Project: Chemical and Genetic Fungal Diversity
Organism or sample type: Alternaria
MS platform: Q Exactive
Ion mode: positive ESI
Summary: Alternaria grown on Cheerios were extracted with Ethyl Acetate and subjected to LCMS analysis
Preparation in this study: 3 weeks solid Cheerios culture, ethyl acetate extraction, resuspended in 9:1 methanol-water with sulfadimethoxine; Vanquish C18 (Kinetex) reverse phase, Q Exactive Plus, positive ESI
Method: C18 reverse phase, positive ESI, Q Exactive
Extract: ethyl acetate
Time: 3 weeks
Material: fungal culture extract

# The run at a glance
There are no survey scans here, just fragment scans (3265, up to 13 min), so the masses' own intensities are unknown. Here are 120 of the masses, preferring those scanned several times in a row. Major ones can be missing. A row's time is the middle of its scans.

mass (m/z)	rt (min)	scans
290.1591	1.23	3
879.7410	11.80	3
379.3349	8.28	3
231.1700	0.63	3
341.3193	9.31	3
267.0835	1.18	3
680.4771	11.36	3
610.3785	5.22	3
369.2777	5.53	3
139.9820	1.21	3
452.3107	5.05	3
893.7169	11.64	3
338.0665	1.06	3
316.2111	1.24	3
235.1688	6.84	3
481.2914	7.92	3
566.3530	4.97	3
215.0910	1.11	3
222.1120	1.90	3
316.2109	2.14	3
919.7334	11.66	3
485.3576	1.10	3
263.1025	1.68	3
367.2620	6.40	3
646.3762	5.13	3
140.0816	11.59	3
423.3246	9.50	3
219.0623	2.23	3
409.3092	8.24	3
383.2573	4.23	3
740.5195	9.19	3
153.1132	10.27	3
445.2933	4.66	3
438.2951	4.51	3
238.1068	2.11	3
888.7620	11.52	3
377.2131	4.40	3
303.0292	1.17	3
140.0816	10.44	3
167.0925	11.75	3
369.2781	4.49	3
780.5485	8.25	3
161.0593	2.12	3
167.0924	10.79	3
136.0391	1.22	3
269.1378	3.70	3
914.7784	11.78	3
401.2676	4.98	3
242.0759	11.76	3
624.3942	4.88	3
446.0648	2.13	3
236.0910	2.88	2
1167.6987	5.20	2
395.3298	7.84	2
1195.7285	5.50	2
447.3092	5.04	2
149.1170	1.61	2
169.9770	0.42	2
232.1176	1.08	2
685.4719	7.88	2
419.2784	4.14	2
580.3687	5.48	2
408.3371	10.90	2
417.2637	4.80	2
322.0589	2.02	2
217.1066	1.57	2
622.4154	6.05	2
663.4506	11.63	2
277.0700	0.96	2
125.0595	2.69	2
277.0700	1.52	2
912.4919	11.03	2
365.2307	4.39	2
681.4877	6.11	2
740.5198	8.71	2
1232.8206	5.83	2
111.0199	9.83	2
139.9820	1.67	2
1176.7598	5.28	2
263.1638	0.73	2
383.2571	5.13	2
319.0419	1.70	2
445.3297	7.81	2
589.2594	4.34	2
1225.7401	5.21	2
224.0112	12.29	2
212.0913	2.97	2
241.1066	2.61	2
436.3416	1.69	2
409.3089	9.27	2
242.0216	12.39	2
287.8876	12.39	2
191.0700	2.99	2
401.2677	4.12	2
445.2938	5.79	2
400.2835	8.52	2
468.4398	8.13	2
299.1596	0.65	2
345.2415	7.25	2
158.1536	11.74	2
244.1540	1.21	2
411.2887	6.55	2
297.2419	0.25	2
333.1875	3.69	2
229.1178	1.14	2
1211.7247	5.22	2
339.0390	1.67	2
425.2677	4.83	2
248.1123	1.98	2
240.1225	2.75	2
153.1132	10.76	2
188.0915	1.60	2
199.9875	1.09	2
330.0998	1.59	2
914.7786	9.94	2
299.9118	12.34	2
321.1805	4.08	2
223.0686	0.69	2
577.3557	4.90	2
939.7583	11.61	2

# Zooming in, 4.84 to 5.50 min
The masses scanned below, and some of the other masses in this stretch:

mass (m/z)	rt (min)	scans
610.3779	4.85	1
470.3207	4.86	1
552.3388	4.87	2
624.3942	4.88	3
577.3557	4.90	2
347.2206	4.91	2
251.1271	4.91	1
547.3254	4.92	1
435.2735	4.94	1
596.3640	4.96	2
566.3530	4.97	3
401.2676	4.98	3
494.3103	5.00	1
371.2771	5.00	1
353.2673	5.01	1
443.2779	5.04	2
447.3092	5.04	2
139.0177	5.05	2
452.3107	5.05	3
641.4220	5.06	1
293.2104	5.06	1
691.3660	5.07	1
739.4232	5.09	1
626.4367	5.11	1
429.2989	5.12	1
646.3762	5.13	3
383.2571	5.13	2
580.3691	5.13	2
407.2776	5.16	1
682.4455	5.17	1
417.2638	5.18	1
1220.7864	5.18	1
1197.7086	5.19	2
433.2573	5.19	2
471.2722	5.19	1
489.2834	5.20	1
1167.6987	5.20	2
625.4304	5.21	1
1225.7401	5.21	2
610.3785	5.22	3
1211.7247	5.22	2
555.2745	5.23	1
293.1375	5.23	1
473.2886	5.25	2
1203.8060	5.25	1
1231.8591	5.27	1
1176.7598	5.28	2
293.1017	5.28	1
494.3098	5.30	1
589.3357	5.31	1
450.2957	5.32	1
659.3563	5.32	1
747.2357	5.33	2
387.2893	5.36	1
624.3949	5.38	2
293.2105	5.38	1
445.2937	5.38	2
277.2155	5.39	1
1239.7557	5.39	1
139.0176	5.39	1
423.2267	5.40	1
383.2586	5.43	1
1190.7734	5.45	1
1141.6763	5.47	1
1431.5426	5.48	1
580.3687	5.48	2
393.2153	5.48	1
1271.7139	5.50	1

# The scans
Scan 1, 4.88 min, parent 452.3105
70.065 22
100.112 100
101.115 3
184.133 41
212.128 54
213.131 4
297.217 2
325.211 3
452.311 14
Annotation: C24H42N3O5+; most likely C24H41N3O5 as [M+H]+. No structure assigned. (p = 0.81).
Fragment ions:
m/z 70.065 C4H8N+
m/z 100.112 C6H14N+
m/z 184.133 C10H18NO2+
m/z 212.128 C11H18NO3+
m/z 452.311 C24H42N3O5+ (precursor)

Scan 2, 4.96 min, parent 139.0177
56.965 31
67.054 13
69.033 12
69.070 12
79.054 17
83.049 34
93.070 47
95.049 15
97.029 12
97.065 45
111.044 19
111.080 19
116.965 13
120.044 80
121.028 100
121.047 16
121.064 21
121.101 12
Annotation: Probably not a sample metabolite as such: calcium adduct ion, CaC4H7N2O+. This scan alone may not settle the call. (p = 0.77)

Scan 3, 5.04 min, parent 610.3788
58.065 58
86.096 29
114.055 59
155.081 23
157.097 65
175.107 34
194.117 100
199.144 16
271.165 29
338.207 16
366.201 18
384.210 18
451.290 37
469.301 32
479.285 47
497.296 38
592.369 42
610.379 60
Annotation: [M+H]+ of C30H51N5O8; a weak lead is Hydroxydestruxin B, CCC(C)C1NC(=O)C2CCCN2C(=O)C(CC(C)(C)O)OC(=O)CCNC(=O)C(C)N(C)C(=O)C(C(C)C)N(C)C1=O or something close to it. (p = 0.51). Class: Peptidomimetics.
Fragment ions:
m/z 58.065 C3H8N+
m/z 86.096 C5H12N+
m/z 114.055 C5H8NO2+
m/z 155.081 C7H11N2O2+
m/z 157.097 C7H13N2O2+
m/z 175.107 C7H15N2O3+
m/z 194.117 C11H16NO2+
m/z 199.144 C10H19N2O2+
m/z 271.165 C13H23N2O4+
m/z 338.207 C17H28N3O4+
m/z 366.201 C18H28N3O5+
m/z 384.210 C18H30N3O6+
m/z 451.290 C23H39N4O5+
m/z 469.301 C23H41N4O6+
m/z 479.285 C24H39N4O6+
m/z 497.296 C24H41N4O7+
m/z 592.369 C30H50N5O7+
m/z 610.379 C30H52N5O8+ (precursor)

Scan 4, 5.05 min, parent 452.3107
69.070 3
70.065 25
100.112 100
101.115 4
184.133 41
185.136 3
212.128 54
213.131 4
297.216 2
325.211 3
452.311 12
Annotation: C24H42N3O5+; most likely C24H41N3O5 as [M+H]+. No structure assigned. (p = 0.81). Class: Peptidomimetics.
Fragment ions:
m/z 70.065 C4H8N+
m/z 100.112 C6H14N+
m/z 184.133 C10H18NO2+
m/z 212.128 C11H18NO3+
m/z 452.311 C24H42N3O5+ (precursor)

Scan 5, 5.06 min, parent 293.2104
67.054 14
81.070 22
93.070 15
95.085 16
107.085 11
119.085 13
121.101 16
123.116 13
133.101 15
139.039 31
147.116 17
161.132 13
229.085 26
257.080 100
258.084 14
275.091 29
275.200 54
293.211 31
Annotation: Ion formula C18H29O3+; adduct and structure open. (p = 0.98).
Fragment ions:
m/z 67.054 C5H7+
m/z 81.070 C6H9+
m/z 93.070 C7H9+
m/z 95.085 C7H11+
m/z 107.085 C8H11+
m/z 119.085 C9H11+
m/z 121.101 C9H13+
m/z 123.116 C9H15+
m/z 133.101 C10H13+
m/z 139.039 C7H7O3+
m/z 147.116 C11H15+
m/z 161.132 C12H17+
m/z 275.200 C18H27O2+
m/z 293.211 C18H29O3+ (precursor)

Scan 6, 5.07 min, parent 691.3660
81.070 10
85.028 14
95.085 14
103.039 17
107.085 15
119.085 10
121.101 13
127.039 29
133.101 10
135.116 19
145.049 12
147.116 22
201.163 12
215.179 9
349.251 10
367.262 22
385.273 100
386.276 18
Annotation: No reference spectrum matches. Candidate ion formulas, none certain: C37H55O12+ 0.65. Top candidate: [M+H]+ of C37H54O12. If C37H55O12+: fragments: 385.273 C25H37O3+, 367.262 C25H35O2+, 349.251 C25H33O+, 215.179 C16H23+, 201.163 C15H21+, 147.116 C11H15+, 145.049 C6H9O4+, 135.116 C10H15+, 133.101 C10H13+, 127.039 C6H7O3+, 121.101 C9H13+, 119.085 C9H11+, 107.085 C8H11+, 103.039 C4H7O3+, 95.085 C7H11+, 85.028 C4H5O2+, 81.070 C6H9+. Mass differences fit C12H20O10 to 367.262.

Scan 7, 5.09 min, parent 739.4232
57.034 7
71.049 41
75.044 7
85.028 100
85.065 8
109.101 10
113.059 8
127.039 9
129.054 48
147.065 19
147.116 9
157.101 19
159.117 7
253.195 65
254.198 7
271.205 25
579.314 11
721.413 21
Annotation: [M+H]+ of C39H62O13; a weak lead is CC1OC(OC2C(OC3CCC4(C)C(=CCC5C4CCC4(C)C5CC5OC6(CCC(CO)CO6)C(C)C54)C3)OC(CO)C(O)C2O)C(O)C(O)C1O or something close to it. (p = 0.52). Class: Steroids and steroid derivatives.
Fragment ions:
m/z 57.034 C3H5O+
m/z 71.049 C4H7O+
m/z 75.044 C3H7O2+
m/z 85.028 C4H5O2+
m/z 85.065 C5H9O+
m/z 109.101 C8H13+
m/z 113.059 C6H9O2+
m/z 127.039 C6H7O3+
m/z 129.054 C6H9O3+
m/z 147.065 C6H11O4+
m/z 147.116 C11H15+
m/z 157.101 C12H13+
m/z 159.117 C12H15+
m/z 253.195 C19H25+
m/z 271.205 C19H27O+
m/z 579.314 C31H47O10+
m/z 721.413 C39H61O12+

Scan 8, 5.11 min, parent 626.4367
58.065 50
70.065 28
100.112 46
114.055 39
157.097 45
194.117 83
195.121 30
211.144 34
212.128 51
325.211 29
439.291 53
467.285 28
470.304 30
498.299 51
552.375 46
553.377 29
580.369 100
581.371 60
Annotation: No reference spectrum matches. No formula scored well. Small ions: 157.097 C7H13N2O2+, 114.055 C5H8NO2+, 100.112 C6H14N+, 70.065 C4H8N+, 58.065 C3H8N+. Commonly read as 70.065 (proline immonium), though other structures fit.

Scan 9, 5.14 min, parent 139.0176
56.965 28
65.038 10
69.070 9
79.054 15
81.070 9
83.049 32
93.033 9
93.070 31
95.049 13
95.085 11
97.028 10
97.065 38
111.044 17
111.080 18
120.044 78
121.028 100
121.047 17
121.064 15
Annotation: Probably not a sample metabolite as such: calcium adduct ion, CaC4H7N2O+. This scan alone may not settle the call. (p = 0.77)

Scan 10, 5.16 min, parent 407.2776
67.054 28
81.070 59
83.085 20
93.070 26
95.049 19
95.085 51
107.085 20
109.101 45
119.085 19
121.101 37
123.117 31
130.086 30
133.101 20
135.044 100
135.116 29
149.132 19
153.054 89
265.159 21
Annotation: C24H39O5+; most likely C24H38O5 as [M+H]+. No structure assigned. (p = 0.77).
Fragment ions:
m/z 67.054 C5H7+
m/z 81.070 C6H9+
m/z 83.085 C6H11+
m/z 93.070 C7H9+
m/z 95.049 C6H7O+
m/z 95.085 C7H11+
m/z 107.085 C8H11+
m/z 109.101 C8H13+
m/z 119.085 C9H11+
m/z 121.101 C9H13+
m/z 123.117 C9H15+
m/z 133.101 C10H13+
m/z 135.044 C8H7O2+
m/z 135.116 C10H15+
m/z 149.132 C11H17+
m/z 153.054 C8H9O3+

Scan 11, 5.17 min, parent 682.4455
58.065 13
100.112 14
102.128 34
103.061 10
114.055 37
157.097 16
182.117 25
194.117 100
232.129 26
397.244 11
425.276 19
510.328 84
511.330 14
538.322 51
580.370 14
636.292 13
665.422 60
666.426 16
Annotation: C33H60N7O8+; most likely C33H56N6O8 as [M+NH4]+. No structure assigned. (p = 0.81).
Fragment ions:
m/z 58.065 C3H8N+
m/z 100.112 C6H14N+
m/z 102.128 C6H16N+
m/z 114.055 C5H8NO2+
m/z 157.097 C7H13N2O2+
m/z 182.117 C10H16NO2+
m/z 194.117 C11H16NO2+
m/z 232.129 C9H18N3O4+
m/z 397.244 C19H33N4O5+
m/z 510.328 C25H44N5O6+
m/z 538.322 C26H44N5O7+
m/z 580.370 C29H50N5O7+
m/z 665.422 C33H57N6O8+

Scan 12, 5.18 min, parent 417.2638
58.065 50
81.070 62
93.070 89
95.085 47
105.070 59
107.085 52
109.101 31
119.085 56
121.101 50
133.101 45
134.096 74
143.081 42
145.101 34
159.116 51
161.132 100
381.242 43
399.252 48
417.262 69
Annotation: C25H37O5+; most likely C25H36O5 as [M+H]+. No structure assigned. (p = 0.77).
Fragment ions:
m/z 81.070 C6H9+
m/z 93.070 C7H9+
m/z 95.085 C7H11+
m/z 105.070 C8H9+
m/z 107.085 C8H11+
m/z 109.101 C8H13+
m/z 119.085 C9H11+
m/z 121.101 C9H13+
m/z 133.101 C10H13+
m/z 145.101 C11H13+
m/z 159.116 C12H15+
m/z 161.132 C12H17+
m/z 381.242 C25H33O3+
m/z 399.252 C25H35O4+
m/z 417.262 C25H37O5+ (precursor)

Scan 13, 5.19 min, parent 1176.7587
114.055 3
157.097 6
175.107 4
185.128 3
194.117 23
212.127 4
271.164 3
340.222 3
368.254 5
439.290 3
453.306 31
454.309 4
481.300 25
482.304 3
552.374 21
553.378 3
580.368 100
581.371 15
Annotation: Ion formula C58H102N11O14+; adduct and structure open. This ion alone may not settle the call. Some main peaks are unassigned, so the spectrum may be mixed.

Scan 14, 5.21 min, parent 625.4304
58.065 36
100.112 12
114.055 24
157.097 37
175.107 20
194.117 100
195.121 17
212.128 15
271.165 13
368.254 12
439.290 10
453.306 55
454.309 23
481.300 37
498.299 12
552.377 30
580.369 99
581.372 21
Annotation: C31H57N6O7+; most likely C31H53N5O7 as [M+NH4]+. No structure assigned. (p = 0.77).
Fragment ions:
m/z 58.065 C3H8N+
m/z 100.112 C6H14N+
m/z 114.055 C5H8NO2+
m/z 157.097 C7H13N2O2+
m/z 175.107 C7H15N2O3+
m/z 194.117 C11H16NO2+
m/z 212.128 C11H18NO3+
m/z 271.165 C13H23N2O4+
m/z 368.254 C19H34N3O4+
m/z 439.290 C22H39N4O5+
m/z 453.306 C23H41N4O5+
m/z 481.300 C24H41N4O6+
m/z 580.369 C29H50N5O7+
Chance of each structure for C31H53N5O7 [M+NH4]+:
CCC(C)C1NC(=O)C2CCCN2C(=O)C(C(C)CC)OC(=O)CCNC(=O)C(C)N(C)C(=O)C(C(C)CC)N(C)C1=O (19%)
not listed (81%)

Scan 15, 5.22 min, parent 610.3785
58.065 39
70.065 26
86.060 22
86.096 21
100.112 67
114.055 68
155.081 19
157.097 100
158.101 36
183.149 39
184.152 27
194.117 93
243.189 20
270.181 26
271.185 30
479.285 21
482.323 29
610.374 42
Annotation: Likely Destruxin C, CCC(C)C1NC(=O)C2CCCN2C(=O)C(CC(C)CO)OC(=O)CCNC(=O)C(C)N(C)C(=O)C(C(C)C)N(C)C1=O or a close isomer (C30H51N5O8, [M+H]+). (p = 0.78). Class: Peptidomimetics.
Fragment ions:
m/z 58.065 C3H8N+
m/z 70.065 C4H8N+
m/z 86.060 C4H8NO+
m/z 86.096 C5H12N+
m/z 100.112 C6H14N+
m/z 114.055 C5H8NO2+
m/z 155.081 C7H11N2O2+
m/z 157.097 C7H13N2O2+
m/z 183.149 C10H19N2O+
m/z 194.117 C11H16NO2+
m/z 270.181 C13H24N3O3+
m/z 479.285 C24H39N4O6+
m/z 482.323 C25H44N3O6+
m/z 610.374 C30H52N5O8+ (precursor)

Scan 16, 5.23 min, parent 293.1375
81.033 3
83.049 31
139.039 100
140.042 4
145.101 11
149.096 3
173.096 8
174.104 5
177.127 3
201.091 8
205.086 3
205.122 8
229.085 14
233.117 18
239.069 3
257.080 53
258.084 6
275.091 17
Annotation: C16H21O5+; most likely C16H20O5 as [M+H]+. No structure assigned. (p = 0.83).
Fragment ions:
m/z 83.049 C5H7O+
m/z 139.039 C7H7O3+
m/z 145.101 C11H13+
m/z 173.096 C12H13O+
m/z 201.091 C13H13O2+
m/z 205.122 C13H17O2+
m/z 229.085 C14H13O3+
m/z 233.117 C14H17O3+

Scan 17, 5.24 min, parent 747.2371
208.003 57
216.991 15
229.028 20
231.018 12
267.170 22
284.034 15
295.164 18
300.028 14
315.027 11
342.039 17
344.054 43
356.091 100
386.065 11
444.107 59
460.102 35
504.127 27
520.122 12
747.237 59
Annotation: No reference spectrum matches. Candidate ion formulas, none certain: C38H39N2O14+ 0.17.

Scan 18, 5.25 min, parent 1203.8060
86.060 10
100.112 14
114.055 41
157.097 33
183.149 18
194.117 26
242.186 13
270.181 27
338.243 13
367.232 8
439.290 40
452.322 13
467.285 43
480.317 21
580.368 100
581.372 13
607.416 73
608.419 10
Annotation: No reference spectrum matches. No formula scored well. Small ions: 157.097 C7H13N2O2+, 114.055 C5H8NO2+, 100.112 C6H14N+, 86.060 C4H8NO+.

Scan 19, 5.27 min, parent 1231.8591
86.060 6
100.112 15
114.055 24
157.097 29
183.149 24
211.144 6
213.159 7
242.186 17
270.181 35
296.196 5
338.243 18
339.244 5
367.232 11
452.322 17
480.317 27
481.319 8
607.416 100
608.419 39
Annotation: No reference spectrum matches. No formula scored well. Small ions: 157.097 C7H13N2O2+, 114.055 C5H8NO2+, 100.112 C6H14N+, 86.060 C4H8NO+.

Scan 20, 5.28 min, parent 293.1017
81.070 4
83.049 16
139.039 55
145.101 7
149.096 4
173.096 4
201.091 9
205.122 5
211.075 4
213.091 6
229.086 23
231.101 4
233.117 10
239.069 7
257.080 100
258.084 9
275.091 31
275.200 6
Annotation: [M+H]+ of C15H16O6, probably Altenuene, COc1cc(O)c2c(c1)C1=CC(O)C(O)CC1(C)OC2=O. (p = 0.88).
Fragment ions:
m/z 81.070 C6H9+
m/z 83.049 C5H7O+
m/z 139.039 C7H7O3+
m/z 145.101 C11H13+
m/z 173.096 C12H13O+
m/z 201.091 C13H13O2+
m/z 205.122 C13H17O2+
m/z 213.091 C14H13O2+
m/z 229.086 C14H13O3+
m/z 231.101 C14H15O3+
m/z 239.069 C15H11O3+
m/z 257.080 C15H13O4+
m/z 275.091 C15H15O5+
Chance of each structure for C15H16O6 [M+H]+:
Altenuene, COc1cc(O)c2c(c1)C1=CC(O)C(O)CC1(C)OC2=O (88%)
not listed (12%)

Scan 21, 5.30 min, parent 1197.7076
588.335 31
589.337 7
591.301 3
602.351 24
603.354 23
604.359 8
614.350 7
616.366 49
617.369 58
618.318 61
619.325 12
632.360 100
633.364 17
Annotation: Best ion formula, uncertain: C74H98N2NaO10+. This ion alone may not settle the call. Some main peaks are unassigned, so the spectrum may be mixed.

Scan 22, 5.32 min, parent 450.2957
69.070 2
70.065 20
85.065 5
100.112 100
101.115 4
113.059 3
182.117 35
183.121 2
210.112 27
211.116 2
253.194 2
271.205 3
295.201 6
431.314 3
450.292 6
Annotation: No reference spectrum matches. Candidate ion formulas, none certain: C24H40N3O5+ 0.49. Small ions: 100.112 C6H14N+, 70.065 C4H8N+. Commonly read as 70.065 (proline immonium), though other structures fit.

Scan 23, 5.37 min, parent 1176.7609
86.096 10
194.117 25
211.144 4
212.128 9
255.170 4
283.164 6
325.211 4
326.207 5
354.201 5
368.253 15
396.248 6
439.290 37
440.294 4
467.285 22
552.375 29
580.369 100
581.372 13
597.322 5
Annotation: Ion formula C58H102N11O14+; adduct and structure open. This ion alone may not settle the call. Some main peaks are unassigned, so the spectrum may be mixed.

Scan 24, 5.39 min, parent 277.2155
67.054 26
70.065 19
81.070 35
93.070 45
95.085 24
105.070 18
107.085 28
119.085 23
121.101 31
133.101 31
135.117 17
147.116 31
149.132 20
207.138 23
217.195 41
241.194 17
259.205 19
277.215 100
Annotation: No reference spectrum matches. No formula scored well. Mass differences fit H2O to 259.205, 2 H2O to 241.194, C2H4O2 to 217.195. Small ions: 149.132 C11H17+, 147.116 C11H15+, 135.117 C10H15+, 133.101 C10H13+, 121.101 C9H13+, 119.085 C9H11+, 107.085 C8H11+, 105.070 C8H9+, 95.085 C7H11+, 93.070 C7H9+, 81.070 C6H9+, 70.065 C4H8N+, 67.054 C5H7+. Commonly read as 70.065 (proline immonium), though other structures fit.

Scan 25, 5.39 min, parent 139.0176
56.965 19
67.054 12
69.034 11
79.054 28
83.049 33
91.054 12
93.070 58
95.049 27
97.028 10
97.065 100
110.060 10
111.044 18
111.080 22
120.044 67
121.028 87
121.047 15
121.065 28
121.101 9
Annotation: Probably not a sample metabolite as such: calcium adduct ion, CaC4H7N2O+. This scan alone may not settle the call. (p = 0.77)

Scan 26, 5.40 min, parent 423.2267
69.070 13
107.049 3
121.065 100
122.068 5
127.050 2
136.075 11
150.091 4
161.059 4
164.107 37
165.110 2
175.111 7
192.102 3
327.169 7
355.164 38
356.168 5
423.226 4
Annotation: Likely Alternarizine B, COc1ccc(CC2C(=O)NC(Cc3ccc(OCC=C(C)C)cc3)C(=O)N2C)cc1 or a close isomer (C25H30N2O4, [M+H]+). (p = 0.74). Class: Carboxylic acids and derivatives.
Fragment ions:
m/z 69.070 C5H9+
m/z 121.065 C8H9O+
m/z 136.075 C8H10NO+
m/z 150.091 C9H12NO+
m/z 161.059 C10H9O2+
m/z 164.107 C10H14NO+
m/z 175.111 C12H15O+
m/z 327.169 C19H23N2O3+
m/z 355.164 C20H23N2O4+
m/z 423.226 C25H31N2O4+ (precursor)

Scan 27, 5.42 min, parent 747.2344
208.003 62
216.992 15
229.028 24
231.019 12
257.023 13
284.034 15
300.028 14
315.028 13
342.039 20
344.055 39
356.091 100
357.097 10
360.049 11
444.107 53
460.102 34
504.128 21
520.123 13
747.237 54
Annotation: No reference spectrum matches. No formula scored well.

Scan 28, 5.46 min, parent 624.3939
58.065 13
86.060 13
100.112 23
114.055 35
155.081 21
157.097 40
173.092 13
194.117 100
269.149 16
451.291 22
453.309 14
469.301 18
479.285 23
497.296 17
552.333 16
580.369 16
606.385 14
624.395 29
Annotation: [M+H]+ of C31H53N5O8; a weak lead is CCC(C)C1NC(=O)C2CCCN2C(=O)C(CC(C)(C)O)OC(=O)CCNC(=O)C(C)N(C)C(=O)C(C(C)CC)N(C)C1=O or something close to it. (p = 0.51).
Fragment ions:
m/z 58.065 C3H8N+
m/z 86.060 C4H8NO+
m/z 100.112 C6H14N+
m/z 114.055 C5H8NO2+
m/z 155.081 C7H11N2O2+
m/z 157.097 C7H13N2O2+
m/z 173.092 C7H13N2O3+
m/z 194.117 C11H16NO2+
m/z 269.149 C13H21N2O4+
m/z 451.291 C23H39N4O5+
m/z 453.309 C28H41N2O3+
m/z 469.301 C23H41N4O6+
m/z 479.285 C24H39N4O6+
m/z 497.296 C24H41N4O7+
m/z 580.369 C29H50N5O7+
m/z 606.385 C31H52N5O7+
m/z 624.395 C31H54N5O8+ (precursor)

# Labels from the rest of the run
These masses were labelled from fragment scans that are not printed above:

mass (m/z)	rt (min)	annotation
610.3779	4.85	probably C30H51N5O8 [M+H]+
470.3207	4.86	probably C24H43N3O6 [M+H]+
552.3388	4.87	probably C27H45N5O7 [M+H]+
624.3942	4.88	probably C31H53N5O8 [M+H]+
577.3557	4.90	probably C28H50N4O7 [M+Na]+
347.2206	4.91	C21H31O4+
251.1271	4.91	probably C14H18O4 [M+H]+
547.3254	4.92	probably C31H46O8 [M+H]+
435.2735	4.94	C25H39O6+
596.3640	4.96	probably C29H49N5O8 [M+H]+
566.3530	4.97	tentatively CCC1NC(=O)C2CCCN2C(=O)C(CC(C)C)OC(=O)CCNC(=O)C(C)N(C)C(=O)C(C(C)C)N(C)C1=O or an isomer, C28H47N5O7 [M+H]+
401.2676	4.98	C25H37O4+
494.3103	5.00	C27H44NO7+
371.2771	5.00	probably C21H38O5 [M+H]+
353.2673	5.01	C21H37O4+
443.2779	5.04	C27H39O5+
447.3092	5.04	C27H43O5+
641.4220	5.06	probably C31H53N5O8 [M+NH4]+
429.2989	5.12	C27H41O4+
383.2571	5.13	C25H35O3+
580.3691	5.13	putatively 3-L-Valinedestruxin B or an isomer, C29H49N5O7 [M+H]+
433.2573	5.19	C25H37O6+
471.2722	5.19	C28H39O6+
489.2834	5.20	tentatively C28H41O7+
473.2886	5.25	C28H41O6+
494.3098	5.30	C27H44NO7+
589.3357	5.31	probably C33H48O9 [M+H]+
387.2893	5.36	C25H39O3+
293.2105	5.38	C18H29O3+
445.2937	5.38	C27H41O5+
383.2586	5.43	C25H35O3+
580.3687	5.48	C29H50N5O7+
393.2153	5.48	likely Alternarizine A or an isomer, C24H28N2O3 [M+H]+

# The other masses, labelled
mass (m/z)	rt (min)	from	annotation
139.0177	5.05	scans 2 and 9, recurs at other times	probably a calcium adduct ion (perhaps background, or a peak's tail)
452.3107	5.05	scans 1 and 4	probably C24H41N3O5 [M+H]+
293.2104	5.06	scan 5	C18H29O3+
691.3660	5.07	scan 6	unknown
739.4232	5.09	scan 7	tentatively CC1OC(OC2C(OC3CCC4(C)C(=CCC5C4CCC4(C)C5CC5OC6(CCC(CO)CO6)C(C)C54)C3)OC(CO)C(O)C2O)C(O)C(O)C1O or an isomer, C39H62O13 [M+H]+
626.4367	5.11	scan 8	unknown
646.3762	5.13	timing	probably [M+Na]+ of the molecule that gives 641.4220 (C31H53N5O8)
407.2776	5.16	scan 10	probably C24H38O5 [M+H]+
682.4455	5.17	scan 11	probably C33H56N6O8 [M+NH4]+
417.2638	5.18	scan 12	probably C25H36O5 [M+H]+
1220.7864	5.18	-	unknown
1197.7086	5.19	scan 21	tentatively C74H98N2NaO10+ (the spectrum may be mixed)
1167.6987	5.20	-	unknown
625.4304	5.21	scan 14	probably C31H53N5O7 [M+NH4]+
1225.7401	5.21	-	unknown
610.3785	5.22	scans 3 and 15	likely Destruxin C or an isomer, C30H51N5O8 [M+H]+
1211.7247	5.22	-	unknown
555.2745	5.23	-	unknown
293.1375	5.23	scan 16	probably C16H20O5 [M+H]+
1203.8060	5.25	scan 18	unknown
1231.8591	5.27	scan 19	unknown
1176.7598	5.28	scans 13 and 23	probably C58H102N11O14+ (the spectrum may be mixed)
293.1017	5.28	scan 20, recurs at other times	likely Altenuene, C15H16O6 [M+H]+ (perhaps background, or a peak's tail)
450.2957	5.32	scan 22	unknown
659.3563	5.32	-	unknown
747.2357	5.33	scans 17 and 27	unknown
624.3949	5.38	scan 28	tentatively CCC(C)C1NC(=O)C2CCCN2C(=O)C(CC(C)(C)O)OC(=O)CCNC(=O)C(C)N(C)C(=O)C(C(C)CC)N(C)C1=O or an isomer, C31H53N5O8 [M+H]+
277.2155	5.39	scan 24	unknown
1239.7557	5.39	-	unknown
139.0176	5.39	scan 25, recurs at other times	probably a calcium adduct ion (perhaps background, or a peak's tail)
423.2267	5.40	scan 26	likely Alternarizine B or an isomer, C25H30N2O4 [M+H]+
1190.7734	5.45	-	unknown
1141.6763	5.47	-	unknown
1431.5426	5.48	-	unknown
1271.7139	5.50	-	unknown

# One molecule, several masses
- At 5.06 min, 2 masses probably come from one molecule, C31H53N5O8: 641.4220 [M+NH4]+ and 646.3762 [M+Na]+.